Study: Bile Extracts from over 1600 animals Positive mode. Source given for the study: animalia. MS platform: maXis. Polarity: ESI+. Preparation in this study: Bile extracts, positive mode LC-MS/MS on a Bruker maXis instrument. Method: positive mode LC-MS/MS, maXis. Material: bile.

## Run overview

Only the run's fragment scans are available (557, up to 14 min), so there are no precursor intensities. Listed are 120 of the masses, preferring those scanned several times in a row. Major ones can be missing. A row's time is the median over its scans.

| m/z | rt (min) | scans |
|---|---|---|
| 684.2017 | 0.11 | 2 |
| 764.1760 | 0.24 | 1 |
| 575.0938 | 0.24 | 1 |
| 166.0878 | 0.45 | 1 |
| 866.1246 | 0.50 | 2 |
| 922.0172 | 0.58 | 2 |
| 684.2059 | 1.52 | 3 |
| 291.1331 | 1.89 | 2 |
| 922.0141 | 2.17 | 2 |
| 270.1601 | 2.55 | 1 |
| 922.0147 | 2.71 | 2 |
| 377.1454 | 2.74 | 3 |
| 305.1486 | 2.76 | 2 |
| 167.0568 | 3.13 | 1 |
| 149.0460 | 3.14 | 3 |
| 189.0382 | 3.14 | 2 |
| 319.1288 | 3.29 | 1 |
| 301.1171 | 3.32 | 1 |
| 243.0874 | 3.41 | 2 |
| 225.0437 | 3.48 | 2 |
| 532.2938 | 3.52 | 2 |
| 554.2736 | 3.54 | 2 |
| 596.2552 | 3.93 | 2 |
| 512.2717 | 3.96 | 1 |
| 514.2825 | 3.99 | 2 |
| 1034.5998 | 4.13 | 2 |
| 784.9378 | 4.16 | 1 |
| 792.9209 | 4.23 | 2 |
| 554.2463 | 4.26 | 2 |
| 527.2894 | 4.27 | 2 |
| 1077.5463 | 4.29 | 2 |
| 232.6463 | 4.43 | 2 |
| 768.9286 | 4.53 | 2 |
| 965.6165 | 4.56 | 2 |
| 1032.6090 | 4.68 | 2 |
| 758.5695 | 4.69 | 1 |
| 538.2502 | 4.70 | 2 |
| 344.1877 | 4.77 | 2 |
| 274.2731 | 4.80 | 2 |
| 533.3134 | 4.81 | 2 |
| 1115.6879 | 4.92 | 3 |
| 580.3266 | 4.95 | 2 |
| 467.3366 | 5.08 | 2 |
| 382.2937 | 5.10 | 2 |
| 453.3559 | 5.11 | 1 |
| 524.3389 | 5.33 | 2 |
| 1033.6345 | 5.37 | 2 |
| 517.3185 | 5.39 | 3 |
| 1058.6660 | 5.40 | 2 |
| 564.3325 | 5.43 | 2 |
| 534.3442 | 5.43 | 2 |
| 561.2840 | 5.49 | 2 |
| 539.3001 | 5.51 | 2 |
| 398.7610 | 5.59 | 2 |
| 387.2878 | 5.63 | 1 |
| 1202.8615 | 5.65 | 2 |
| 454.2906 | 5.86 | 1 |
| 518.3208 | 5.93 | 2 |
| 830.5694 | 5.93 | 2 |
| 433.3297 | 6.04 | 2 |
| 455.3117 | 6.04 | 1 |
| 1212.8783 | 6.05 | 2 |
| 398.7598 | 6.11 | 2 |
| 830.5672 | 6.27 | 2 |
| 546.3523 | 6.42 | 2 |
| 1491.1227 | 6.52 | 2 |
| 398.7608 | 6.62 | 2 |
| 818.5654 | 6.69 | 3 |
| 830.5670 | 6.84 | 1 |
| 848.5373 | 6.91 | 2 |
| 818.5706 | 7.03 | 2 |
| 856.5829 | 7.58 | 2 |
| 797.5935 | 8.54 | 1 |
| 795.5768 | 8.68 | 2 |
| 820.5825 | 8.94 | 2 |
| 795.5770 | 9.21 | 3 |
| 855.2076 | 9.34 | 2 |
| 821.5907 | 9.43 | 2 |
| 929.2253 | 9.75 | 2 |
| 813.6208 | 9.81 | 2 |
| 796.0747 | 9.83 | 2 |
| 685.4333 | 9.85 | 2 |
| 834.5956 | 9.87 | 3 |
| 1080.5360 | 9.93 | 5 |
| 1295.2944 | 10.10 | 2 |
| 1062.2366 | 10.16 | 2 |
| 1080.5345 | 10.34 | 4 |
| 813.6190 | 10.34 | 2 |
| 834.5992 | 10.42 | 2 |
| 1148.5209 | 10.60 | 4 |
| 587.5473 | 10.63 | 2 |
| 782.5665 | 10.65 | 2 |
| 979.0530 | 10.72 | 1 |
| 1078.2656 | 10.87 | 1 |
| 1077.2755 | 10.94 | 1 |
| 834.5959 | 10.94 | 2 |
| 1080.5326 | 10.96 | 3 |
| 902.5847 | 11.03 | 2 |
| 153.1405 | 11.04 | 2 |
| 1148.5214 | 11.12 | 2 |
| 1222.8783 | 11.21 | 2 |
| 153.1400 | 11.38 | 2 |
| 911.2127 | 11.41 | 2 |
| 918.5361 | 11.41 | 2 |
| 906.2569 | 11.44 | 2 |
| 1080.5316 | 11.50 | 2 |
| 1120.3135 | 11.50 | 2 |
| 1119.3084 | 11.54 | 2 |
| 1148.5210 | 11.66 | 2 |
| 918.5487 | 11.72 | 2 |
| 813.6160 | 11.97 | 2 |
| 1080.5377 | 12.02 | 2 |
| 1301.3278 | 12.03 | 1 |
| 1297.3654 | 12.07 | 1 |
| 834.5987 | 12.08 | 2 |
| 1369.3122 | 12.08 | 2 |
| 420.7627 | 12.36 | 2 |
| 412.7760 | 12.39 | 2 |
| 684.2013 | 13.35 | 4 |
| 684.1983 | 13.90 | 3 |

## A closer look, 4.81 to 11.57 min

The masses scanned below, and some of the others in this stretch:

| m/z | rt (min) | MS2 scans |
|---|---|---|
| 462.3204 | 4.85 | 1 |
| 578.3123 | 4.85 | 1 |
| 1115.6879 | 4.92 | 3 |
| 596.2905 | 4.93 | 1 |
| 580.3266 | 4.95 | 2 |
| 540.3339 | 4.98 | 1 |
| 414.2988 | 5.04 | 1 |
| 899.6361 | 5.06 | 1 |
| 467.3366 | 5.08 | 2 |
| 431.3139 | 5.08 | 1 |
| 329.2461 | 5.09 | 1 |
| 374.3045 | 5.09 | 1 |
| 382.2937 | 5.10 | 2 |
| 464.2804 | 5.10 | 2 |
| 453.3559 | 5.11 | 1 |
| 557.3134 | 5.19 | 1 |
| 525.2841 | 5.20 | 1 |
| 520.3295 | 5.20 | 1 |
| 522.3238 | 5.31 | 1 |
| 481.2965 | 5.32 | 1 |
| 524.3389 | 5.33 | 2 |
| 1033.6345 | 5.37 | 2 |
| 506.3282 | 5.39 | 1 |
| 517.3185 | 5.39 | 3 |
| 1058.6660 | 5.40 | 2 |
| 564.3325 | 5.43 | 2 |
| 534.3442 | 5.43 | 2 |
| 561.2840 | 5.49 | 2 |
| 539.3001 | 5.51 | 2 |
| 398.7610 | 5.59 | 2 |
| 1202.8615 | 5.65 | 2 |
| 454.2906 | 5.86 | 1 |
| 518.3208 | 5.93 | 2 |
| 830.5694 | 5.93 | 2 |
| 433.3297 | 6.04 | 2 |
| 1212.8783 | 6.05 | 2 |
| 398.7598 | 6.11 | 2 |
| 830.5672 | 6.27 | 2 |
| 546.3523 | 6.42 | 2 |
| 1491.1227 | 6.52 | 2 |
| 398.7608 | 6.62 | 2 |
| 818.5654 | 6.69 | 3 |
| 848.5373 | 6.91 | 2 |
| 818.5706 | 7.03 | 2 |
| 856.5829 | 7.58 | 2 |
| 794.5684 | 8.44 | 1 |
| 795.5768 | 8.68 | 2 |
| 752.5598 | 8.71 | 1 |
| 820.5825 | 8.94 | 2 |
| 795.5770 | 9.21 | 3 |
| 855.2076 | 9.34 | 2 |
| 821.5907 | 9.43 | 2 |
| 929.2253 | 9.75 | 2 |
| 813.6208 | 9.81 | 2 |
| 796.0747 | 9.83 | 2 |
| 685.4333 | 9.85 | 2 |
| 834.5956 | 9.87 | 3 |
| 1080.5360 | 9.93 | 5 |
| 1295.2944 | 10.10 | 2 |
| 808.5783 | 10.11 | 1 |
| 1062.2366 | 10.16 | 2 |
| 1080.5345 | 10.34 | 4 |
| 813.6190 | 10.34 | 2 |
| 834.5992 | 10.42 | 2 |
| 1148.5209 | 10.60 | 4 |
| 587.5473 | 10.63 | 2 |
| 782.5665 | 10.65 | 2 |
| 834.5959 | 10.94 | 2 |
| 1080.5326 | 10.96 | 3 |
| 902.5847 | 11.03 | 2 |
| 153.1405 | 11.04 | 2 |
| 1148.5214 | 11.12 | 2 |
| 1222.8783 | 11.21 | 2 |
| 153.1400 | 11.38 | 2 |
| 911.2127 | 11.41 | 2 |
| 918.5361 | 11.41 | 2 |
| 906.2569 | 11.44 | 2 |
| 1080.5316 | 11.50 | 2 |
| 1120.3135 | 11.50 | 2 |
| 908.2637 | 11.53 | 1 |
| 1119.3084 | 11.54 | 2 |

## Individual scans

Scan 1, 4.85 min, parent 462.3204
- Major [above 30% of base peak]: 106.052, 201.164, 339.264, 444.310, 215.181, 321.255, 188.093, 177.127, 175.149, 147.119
Neutral formula C27H45NO6 ([M+H-H2O]+); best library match Ser-CDCA, SMILES CC(CCC(=O)NC(CO)C(=O)O)C1CCC2C3C(O)CC4CC(O)CCC4(C)C3CCC12C.
Fragment ions: 175.149 C13H19+; 177.127 C12H17O+; 188.093 C8H14NO4+; 201.164 C15H21+; 215.181 C16H23+; 444.310 C27H42NO4+ (loss of H2O)

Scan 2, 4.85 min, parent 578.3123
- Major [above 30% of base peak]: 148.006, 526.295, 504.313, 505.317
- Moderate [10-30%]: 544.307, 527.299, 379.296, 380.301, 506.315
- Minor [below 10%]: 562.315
Ion C29H49NNaO7S+, likely [M+Na]+ of C29H49NO7S; structure open. Likely class: Steroids and steroid derivatives.
Fragment ions: 148.006 C4H6NO3S+; 379.296 C25H40NaO+; 504.313 C27H47NNaO4S+ (loss of C2H2O3)

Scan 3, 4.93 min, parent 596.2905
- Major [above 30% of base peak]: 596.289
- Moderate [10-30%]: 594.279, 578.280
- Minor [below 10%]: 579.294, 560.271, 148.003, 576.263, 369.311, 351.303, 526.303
Neutral losses: H2O to 578.280, 2 H2O to 560.271. No formula scored well. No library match.

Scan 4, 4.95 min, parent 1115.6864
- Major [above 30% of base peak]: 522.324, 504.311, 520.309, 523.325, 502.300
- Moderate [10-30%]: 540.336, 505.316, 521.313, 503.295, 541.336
Ion formula probably C58H103N2O14S2+. Much of the strong signal is not assigned to this ion.

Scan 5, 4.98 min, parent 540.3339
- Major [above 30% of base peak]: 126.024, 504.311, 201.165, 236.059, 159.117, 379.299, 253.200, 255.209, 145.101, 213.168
Composition C29H50NO6S+; not identified further.
Fragment ions: 126.024 C2H8NO3S+; 145.101 C11H13+; 159.117 C12H15+; 201.165 C15H21+; 213.168 C13H25S+; 236.059 C8H14NO5S+; 253.200 C16H29S+; 379.299 C27H39O+; 504.311 C29H46NO4S+ (loss of 2 H2O)

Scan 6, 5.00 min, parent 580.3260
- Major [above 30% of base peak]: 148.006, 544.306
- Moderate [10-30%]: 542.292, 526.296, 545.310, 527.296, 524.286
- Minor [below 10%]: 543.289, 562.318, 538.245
Ion C29H51NNaO7S+, likely [M+Na]+ of C29H51NO7S; structure open. Likely class: Steroids and steroid derivatives.
Fragment ions: 148.006 C4H6NO3S+; 562.318 C29H49NNaO6S+ (loss of H2O)

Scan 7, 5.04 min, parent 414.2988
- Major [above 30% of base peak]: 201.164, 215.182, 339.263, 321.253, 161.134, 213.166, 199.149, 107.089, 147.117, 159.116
Composition C26H40NO3+; not identified further. Likely class: Steroids and steroid derivatives. Possibly formed in the source.
Fragment ions: 147.117 C11H15+; 159.116 C12H15+; 161.134 C12H17+; 199.149 C15H19+; 201.164 C15H21+; 213.166 C16H21+; 215.182 C16H23+

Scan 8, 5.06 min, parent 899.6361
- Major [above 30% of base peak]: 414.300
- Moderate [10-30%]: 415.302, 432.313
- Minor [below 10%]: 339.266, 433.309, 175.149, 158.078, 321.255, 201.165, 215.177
Composition C52H87N2O10+; not identified further.
Fragment ions: 414.300 C26H40NO3+; 432.313 C26H42NO4+

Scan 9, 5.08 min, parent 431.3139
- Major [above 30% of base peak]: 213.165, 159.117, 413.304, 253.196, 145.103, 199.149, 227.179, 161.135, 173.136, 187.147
Varanic acid, C27H46O6, [M+H-2H2O]+, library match (level 2). SMILES CC(CCC(O)C(C)C(=O)O)C1CCC2C3C(O)CC4CC(O)CCC4(C)C3CC(O)C12C.
Fragment ions: 145.103 C11H13+; 159.117 C12H15+; 187.147 C14H19+; 199.149 C15H19+; 213.165 C16H21+; 227.179 C17H23+; 253.196 C19H25+; 413.304 C27H41O3+ (loss of H2O)

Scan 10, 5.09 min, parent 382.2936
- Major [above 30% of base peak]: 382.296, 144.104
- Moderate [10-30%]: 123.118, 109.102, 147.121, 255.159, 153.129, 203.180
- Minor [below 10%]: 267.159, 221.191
Composition C22H40NO4+; not identified further.
Fragment ions: 109.102 C8H13+; 123.118 C9H15+; 144.104 C7H14NO2+; 153.129 C10H17O+; 203.180 C15H23+; 221.191 C15H25O+; 255.159 C14H23O4+; 267.159 C15H23O4+; 382.296 C22H40NO4+ (precursor)

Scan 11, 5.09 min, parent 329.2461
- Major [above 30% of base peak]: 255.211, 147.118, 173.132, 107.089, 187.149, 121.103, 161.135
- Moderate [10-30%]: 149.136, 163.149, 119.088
Composition C22H33O2+; not identified further. Likely class: Steroids and steroid derivatives.
Fragment ions: 121.103 C9H13+; 147.118 C11H15+; 163.149 C12H19+; 173.132 C13H17+; 187.149 C14H19+; 255.211 C19H27+ (loss of C3H6O2)

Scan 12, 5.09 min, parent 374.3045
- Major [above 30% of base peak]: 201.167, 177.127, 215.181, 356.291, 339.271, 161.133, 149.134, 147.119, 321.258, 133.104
Ion formula probably C24H40NO2+.

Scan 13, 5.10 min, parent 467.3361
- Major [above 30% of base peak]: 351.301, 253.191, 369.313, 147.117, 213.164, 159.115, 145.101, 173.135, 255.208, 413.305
Comes out with scan 9, and together they fit one molecule, C27H46O6, as [M+H-2H2O]+ there and [M+H]+ here. So this ion is probably C27H47O6+.
Fragment ions: 145.101 C11H13+; 147.117 C11H15+; 173.135 C13H17+; 213.164 C16H21+; 369.313 C26H41O+; 413.305 C27H41O3+ (loss of 3 H2O)

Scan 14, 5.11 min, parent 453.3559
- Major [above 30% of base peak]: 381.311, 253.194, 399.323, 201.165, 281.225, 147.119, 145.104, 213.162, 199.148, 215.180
Composition C27H49O5+; not identified further.

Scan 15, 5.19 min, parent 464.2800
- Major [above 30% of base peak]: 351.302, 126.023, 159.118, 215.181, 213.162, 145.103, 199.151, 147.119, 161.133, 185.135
Composition C26H42NO4S+; not identified further. A better scan would help confirm this.
Fragment ions: 126.023 C2H8NO3S+; 145.103 C11H13+; 147.119 C8H19S+; 159.118 C12H15+; 161.133 C12H17+; 185.135 C11H21S+; 199.151 C12H23S+; 215.181 C16H23+

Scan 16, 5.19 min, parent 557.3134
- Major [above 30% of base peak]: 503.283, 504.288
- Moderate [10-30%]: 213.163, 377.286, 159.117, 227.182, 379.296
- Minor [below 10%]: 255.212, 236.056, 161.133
Ion formula probably C27H50NaO8S+. Another ion of the same compound would help confirm this.
Fragment ions: 159.117 C12H15+; 161.133 C12H17+

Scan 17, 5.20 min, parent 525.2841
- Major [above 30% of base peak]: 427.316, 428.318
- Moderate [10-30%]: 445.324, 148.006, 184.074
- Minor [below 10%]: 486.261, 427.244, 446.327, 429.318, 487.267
Ion C26H46NaO7S+, likely [M+Na]+ of C26H46O7S; structure open. Likely class: Steroids and steroid derivatives. A better scan would help confirm this.
Fragment ions: 427.316 C26H44NaO3+ (loss of H2O4S); 487.267 C23H44NaO7S+ (loss of C3H2)

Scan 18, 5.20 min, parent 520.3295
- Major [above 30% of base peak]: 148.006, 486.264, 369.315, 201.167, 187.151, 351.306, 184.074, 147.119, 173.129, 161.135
Comes out with scan 17, and together they fit one molecule, C26H46O7S, as [M+Na]+ there and [M+NH4]+ here. Going by this scan only: No formula scored well. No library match.

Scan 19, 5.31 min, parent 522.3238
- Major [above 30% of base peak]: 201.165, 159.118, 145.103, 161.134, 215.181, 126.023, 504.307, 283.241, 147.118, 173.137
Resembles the [M+H-2H2O]+ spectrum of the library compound (CC(CCC(O)C(C)C(=O)O)C1CCC2C3C(O)CC4CC(O)CCC4(C)C3CCC12C, m/z 415.3207); the precursor differs by +C2H5NO2S. 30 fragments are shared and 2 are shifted. Ion formula C29H48NO5S+. The formula is firmer than the structure.
Fragment ions: 145.103 C11H13+; 147.118 C11H15+; 159.118 C12H15+; 161.134 C12H17+; 173.137 C10H21S+; 201.165 C15H21+; 215.181 C16H23+; 283.241 C21H31+

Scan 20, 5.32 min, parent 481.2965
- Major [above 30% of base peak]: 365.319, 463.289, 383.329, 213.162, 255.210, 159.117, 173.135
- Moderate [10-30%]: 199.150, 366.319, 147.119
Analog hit: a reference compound | CC(CCCC(C)(O)COS(=O)(=O)O)C1CCC2C3C(O)CC4CC(O)CCC4(C)C3CC(O)C12C | [M+H-2H2O]+ | delta -15.9949 | -O. (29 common, 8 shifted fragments) Ion formula C27H45O5S+. Treat the relationship as a lead only.
Fragment ions: 147.119 C8H19S+; 159.117 C12H15+; 173.135 C10H21S+; 213.162 C16H21+; 255.210 C19H27+; 383.329 C27H43O+ (loss of H2O4S); 463.289 C27H43O4S+ (loss of H2O)

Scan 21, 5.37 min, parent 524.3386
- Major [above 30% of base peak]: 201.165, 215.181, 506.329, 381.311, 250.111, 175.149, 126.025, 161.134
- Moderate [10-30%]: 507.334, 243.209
Tentatively 3alpha,7alpha-dihydroxy-5beta-cholestan-26-oyl taurine, CC(CCCC(C)C1CCC2C3C(O)CC4CC(O)CCC4(C)C3CCC12C)C(=O)NCCS(=O)(=O)O or a related isomer (C29H51NO6S, [M+H-H2O]+). Likely class: Steroids and steroid derivatives.
Ranked candidates for C29H51NO6S [M+H-H2O]+: 3alpha,7alpha-dihydroxy-5beta-cholestan-26-oyl taurine, CC(CCCC(C)C1CCC2C3C(O)CC4CC(O)CCC4(C)C3CCC12C)C(=O)NCCS(=O)(=O)O (0.41); not listed (0.59)
Fragment ions: 161.134 C12H17+; 175.149 C13H19+; 201.165 C15H21+; 215.181 C16H23+; 250.111 C10H20NO4S+; 506.329 C29H48NO4S+ (loss of H2O)

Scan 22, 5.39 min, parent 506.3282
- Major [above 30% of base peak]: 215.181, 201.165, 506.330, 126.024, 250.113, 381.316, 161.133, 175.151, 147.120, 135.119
Elutes with scan 21, and the two masses fit one molecule, C29H51NO6S, as [M+H-H2O]+ there and [M+H-2H2O]+ here. The ion is then C29H48NO4S+.
Fragment ions: 126.024 C2H8NO3S+; 147.120 C8H19S+; 161.133 C12H17+; 175.151 C10H23S+; 201.165 C15H21+; 215.181 C16H23+; 250.113 C10H20NO4S+; 506.330 C29H48NO4S+ (precursor)

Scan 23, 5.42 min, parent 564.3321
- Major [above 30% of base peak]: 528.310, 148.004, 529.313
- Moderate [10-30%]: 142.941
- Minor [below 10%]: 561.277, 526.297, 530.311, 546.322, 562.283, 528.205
Ion C29H51NNaO6S+, likely [M+Na]+ of C29H51NO6S; structure open. Likely class: Steroids and steroid derivatives.
Fragment ions: 142.941 C2NaO4S+; 546.322 C29H49NNaO5S+ (loss of H2O)

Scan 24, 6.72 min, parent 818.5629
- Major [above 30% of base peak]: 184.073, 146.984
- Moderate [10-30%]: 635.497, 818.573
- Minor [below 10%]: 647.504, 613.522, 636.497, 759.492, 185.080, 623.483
Ion formula probably C45H82NNaO8P+. Likely class: Glycerophospholipids.
Fragment ions: 146.984 C4H4O4P+; 759.492 C42H73NaO8P+ (loss of C3H9N); 818.573 C45H82NNaO8P+ (precursor)

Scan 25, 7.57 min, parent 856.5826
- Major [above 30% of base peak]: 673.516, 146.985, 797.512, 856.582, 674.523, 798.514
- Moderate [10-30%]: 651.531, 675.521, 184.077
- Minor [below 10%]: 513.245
Ion C48H84NNaO8P+, likely [M+Na]+ of C48H84NO8P; structure open. Likely class: Glycerophospholipids.
Fragment ions: 146.985 C4H4O4P+; 184.077 C12H10NO+; 797.512 C45H75NaO8P+ (loss of C3H9N); 798.514 C44H74NNaO8P+ (loss of C4H10)

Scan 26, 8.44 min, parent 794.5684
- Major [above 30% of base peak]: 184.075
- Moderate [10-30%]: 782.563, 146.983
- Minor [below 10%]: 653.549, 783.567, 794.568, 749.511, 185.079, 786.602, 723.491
Composition C45H81NO8P+; not identified further. Likely class: Glycerophospholipids.
Fragment ions: 723.491 C41H72O8P+ (loss of C4H9N); 749.511 C43H74O8P+ (loss of C2H7N); 794.568 C45H81NO8P+ (precursor)

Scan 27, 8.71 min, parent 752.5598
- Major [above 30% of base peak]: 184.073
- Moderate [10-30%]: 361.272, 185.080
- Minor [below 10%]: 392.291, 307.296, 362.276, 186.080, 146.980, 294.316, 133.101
Composition C43H79NO7P+; not identified further. Likely class: Glycerophospholipids.
Fragment ions: 184.073 C5H15NO4P+; 185.080 C9H13O4+; 361.272 C23H37O3+; 392.291 C20H43NO4P+

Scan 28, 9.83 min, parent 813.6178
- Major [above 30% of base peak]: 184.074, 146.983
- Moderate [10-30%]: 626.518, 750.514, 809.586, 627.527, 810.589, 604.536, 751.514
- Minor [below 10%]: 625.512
Ion formula probably C45H86N2O8P+. Another ion of the same compound would help confirm this.
Fragment ions: 146.983 C4H4O4P+; 626.518 C33H73NO7P+

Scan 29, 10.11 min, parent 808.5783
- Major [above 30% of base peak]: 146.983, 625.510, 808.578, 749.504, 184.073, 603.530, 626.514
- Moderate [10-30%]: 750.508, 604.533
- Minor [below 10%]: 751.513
Tentative: PC 36:2 (C44H84NO8P, [M+Na]+). Only the total of carbons and double bonds is known. Compound class: phosphatidylcholine.
Fragment ions: 146.983 C2H5NaO4P+; 808.578 C44H84NNaO8P+ (precursor)

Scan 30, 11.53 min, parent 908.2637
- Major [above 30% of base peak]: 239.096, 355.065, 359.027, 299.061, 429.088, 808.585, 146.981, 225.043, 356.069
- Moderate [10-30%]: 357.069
Likely siloxane background ion.

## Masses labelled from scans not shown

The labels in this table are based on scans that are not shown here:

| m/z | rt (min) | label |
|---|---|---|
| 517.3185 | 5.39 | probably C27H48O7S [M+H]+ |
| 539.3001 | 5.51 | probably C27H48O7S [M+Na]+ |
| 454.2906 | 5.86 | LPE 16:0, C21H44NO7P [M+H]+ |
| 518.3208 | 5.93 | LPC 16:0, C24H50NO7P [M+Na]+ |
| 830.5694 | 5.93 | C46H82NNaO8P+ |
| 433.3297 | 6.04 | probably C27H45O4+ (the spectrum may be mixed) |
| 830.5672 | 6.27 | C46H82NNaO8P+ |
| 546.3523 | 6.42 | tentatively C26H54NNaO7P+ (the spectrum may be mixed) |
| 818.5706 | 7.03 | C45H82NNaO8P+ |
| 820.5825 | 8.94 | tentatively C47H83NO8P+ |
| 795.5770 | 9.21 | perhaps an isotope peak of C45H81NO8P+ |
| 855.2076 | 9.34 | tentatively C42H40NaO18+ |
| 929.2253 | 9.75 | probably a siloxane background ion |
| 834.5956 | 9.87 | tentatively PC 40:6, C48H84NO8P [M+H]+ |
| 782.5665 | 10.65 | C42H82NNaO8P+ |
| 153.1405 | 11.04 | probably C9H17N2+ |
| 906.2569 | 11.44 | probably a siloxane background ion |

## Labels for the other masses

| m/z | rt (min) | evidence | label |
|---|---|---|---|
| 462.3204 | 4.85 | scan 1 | putatively Ser-CDCA, C27H45NO6 [M+H-H2O]+ |
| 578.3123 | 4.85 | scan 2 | probably C29H49NO7S [M+Na]+ |
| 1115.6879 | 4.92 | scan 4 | tentatively C58H103N2O14S2+ (the spectrum may be mixed) |
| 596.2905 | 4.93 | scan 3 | unlabelled |
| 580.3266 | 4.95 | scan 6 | probably C29H51NO7S [M+Na]+ |
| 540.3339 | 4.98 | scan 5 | C29H50NO6S+ |
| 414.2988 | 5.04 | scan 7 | C26H40NO3+ |
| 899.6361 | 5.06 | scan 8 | C52H87N2O10+ |
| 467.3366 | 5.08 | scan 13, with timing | probably [M+H]+ of the molecule that gives 431.3139 (putatively Varanic acid) |
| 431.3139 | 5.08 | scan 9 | putatively Varanic acid, C27H46O6 [M+H-2H2O]+ |
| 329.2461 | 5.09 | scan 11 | C22H33O2+ |
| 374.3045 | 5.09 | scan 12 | tentatively C24H40NO2+ |
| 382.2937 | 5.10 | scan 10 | C22H40NO4+ |
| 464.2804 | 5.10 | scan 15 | probably C26H42NO4S+ |
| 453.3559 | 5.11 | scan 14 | probably C27H49O5+ |
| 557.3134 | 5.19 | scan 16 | tentatively C27H50NaO8S+ |
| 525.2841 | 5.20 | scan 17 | probably C26H46O7S [M+Na]+ |
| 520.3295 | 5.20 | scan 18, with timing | probably [M+NH4]+ of the molecule that gives 525.2841 (C26H46O7S) |
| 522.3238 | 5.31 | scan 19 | C29H48NO5S+ |
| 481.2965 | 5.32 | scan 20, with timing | probably [M+H-2H2O]+ of the molecule that gives 517.3185 (C27H48O7S) |
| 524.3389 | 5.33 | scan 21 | tentatively 3alpha,7alpha-dihydroxy-5beta-cholestan-26-oyl taurine or an isomer, C29H51NO6S [M+H-H2O]+ |
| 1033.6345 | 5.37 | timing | probably [2M+H]+ of the molecule that gives 517.3185 (C27H48O7S) |
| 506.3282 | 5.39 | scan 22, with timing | probably [M+H-2H2O]+ of the molecule that gives 524.3389 (C29H51NO6S) |
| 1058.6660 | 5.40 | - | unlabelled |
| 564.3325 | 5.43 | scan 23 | probably C29H51NO6S [M+Na]+ |
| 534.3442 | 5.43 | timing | probably [M+NH4]+ of the molecule that gives 517.3185 (C27H48O7S) |
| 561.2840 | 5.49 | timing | probably [M+2Na-H]+ of the molecule that gives 539.3001 (C27H48O7S) |
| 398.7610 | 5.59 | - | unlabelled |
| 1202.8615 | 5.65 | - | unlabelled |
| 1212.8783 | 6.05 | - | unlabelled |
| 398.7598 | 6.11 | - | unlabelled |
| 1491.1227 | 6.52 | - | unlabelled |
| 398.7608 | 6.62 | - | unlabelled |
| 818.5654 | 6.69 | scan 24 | tentatively C45H82NNaO8P+ |
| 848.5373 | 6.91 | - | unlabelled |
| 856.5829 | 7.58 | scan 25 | probably C48H84NO8P [M+Na]+ |
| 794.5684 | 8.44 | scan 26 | C45H81NO8P+ |
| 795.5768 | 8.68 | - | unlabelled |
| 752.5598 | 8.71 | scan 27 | C43H79NO7P+ |
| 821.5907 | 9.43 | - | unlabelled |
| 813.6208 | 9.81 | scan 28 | tentatively C45H86N2O8P+ |
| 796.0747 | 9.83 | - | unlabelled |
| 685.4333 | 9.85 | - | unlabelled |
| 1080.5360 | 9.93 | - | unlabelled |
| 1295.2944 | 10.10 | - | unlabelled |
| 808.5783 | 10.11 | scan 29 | tentatively PC 36:2 or an isomer, C44H84NO8P [M+Na]+ |
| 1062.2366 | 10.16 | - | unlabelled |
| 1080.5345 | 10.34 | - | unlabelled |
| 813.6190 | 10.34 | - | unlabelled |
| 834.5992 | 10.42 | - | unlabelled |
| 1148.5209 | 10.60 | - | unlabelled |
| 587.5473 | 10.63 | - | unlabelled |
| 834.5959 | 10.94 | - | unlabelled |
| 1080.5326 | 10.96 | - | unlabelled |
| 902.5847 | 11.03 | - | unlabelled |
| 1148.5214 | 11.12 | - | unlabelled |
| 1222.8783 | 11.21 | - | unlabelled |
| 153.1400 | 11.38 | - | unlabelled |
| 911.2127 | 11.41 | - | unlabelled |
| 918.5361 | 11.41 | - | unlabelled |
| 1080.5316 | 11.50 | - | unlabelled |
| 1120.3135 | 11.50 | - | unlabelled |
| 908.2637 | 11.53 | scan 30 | probably a siloxane background ion |
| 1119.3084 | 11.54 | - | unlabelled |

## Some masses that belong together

- At 5.08 min, 2 masses probably come from one molecule, putatively Varanic acid (C27H46O6): 431.3139 [M+H-2H2O]+ and 467.3366 [M+H]+.
- At 5.20 min, 2 masses probably come from one molecule, C26H46O7S: 525.2841 [M+Na]+ and 520.3295 [M+NH4]+.
- At 5.33 min, 2 masses probably come from one molecule, tentatively 3alpha,7alpha-dihydroxy-5beta-cholestan-26-oyl taurine or an isomer (C29H51NO6S): 524.3389 [M+H-H2O]+ and 506.3282 [M+H-2H2O]+.
- At 5.39 min, 4 masses probably come from one molecule, C27H48O7S: 517.3185 [M+H]+, 534.3442 [M+NH4]+, 481.2965 [M+H-2H2O]+ and 1033.6345 [2M+H]+.
- At 5.51 min, 2 masses probably come from one molecule, C27H48O7S: 539.3001 [M+Na]+ and 561.2840 [M+2Na-H]+.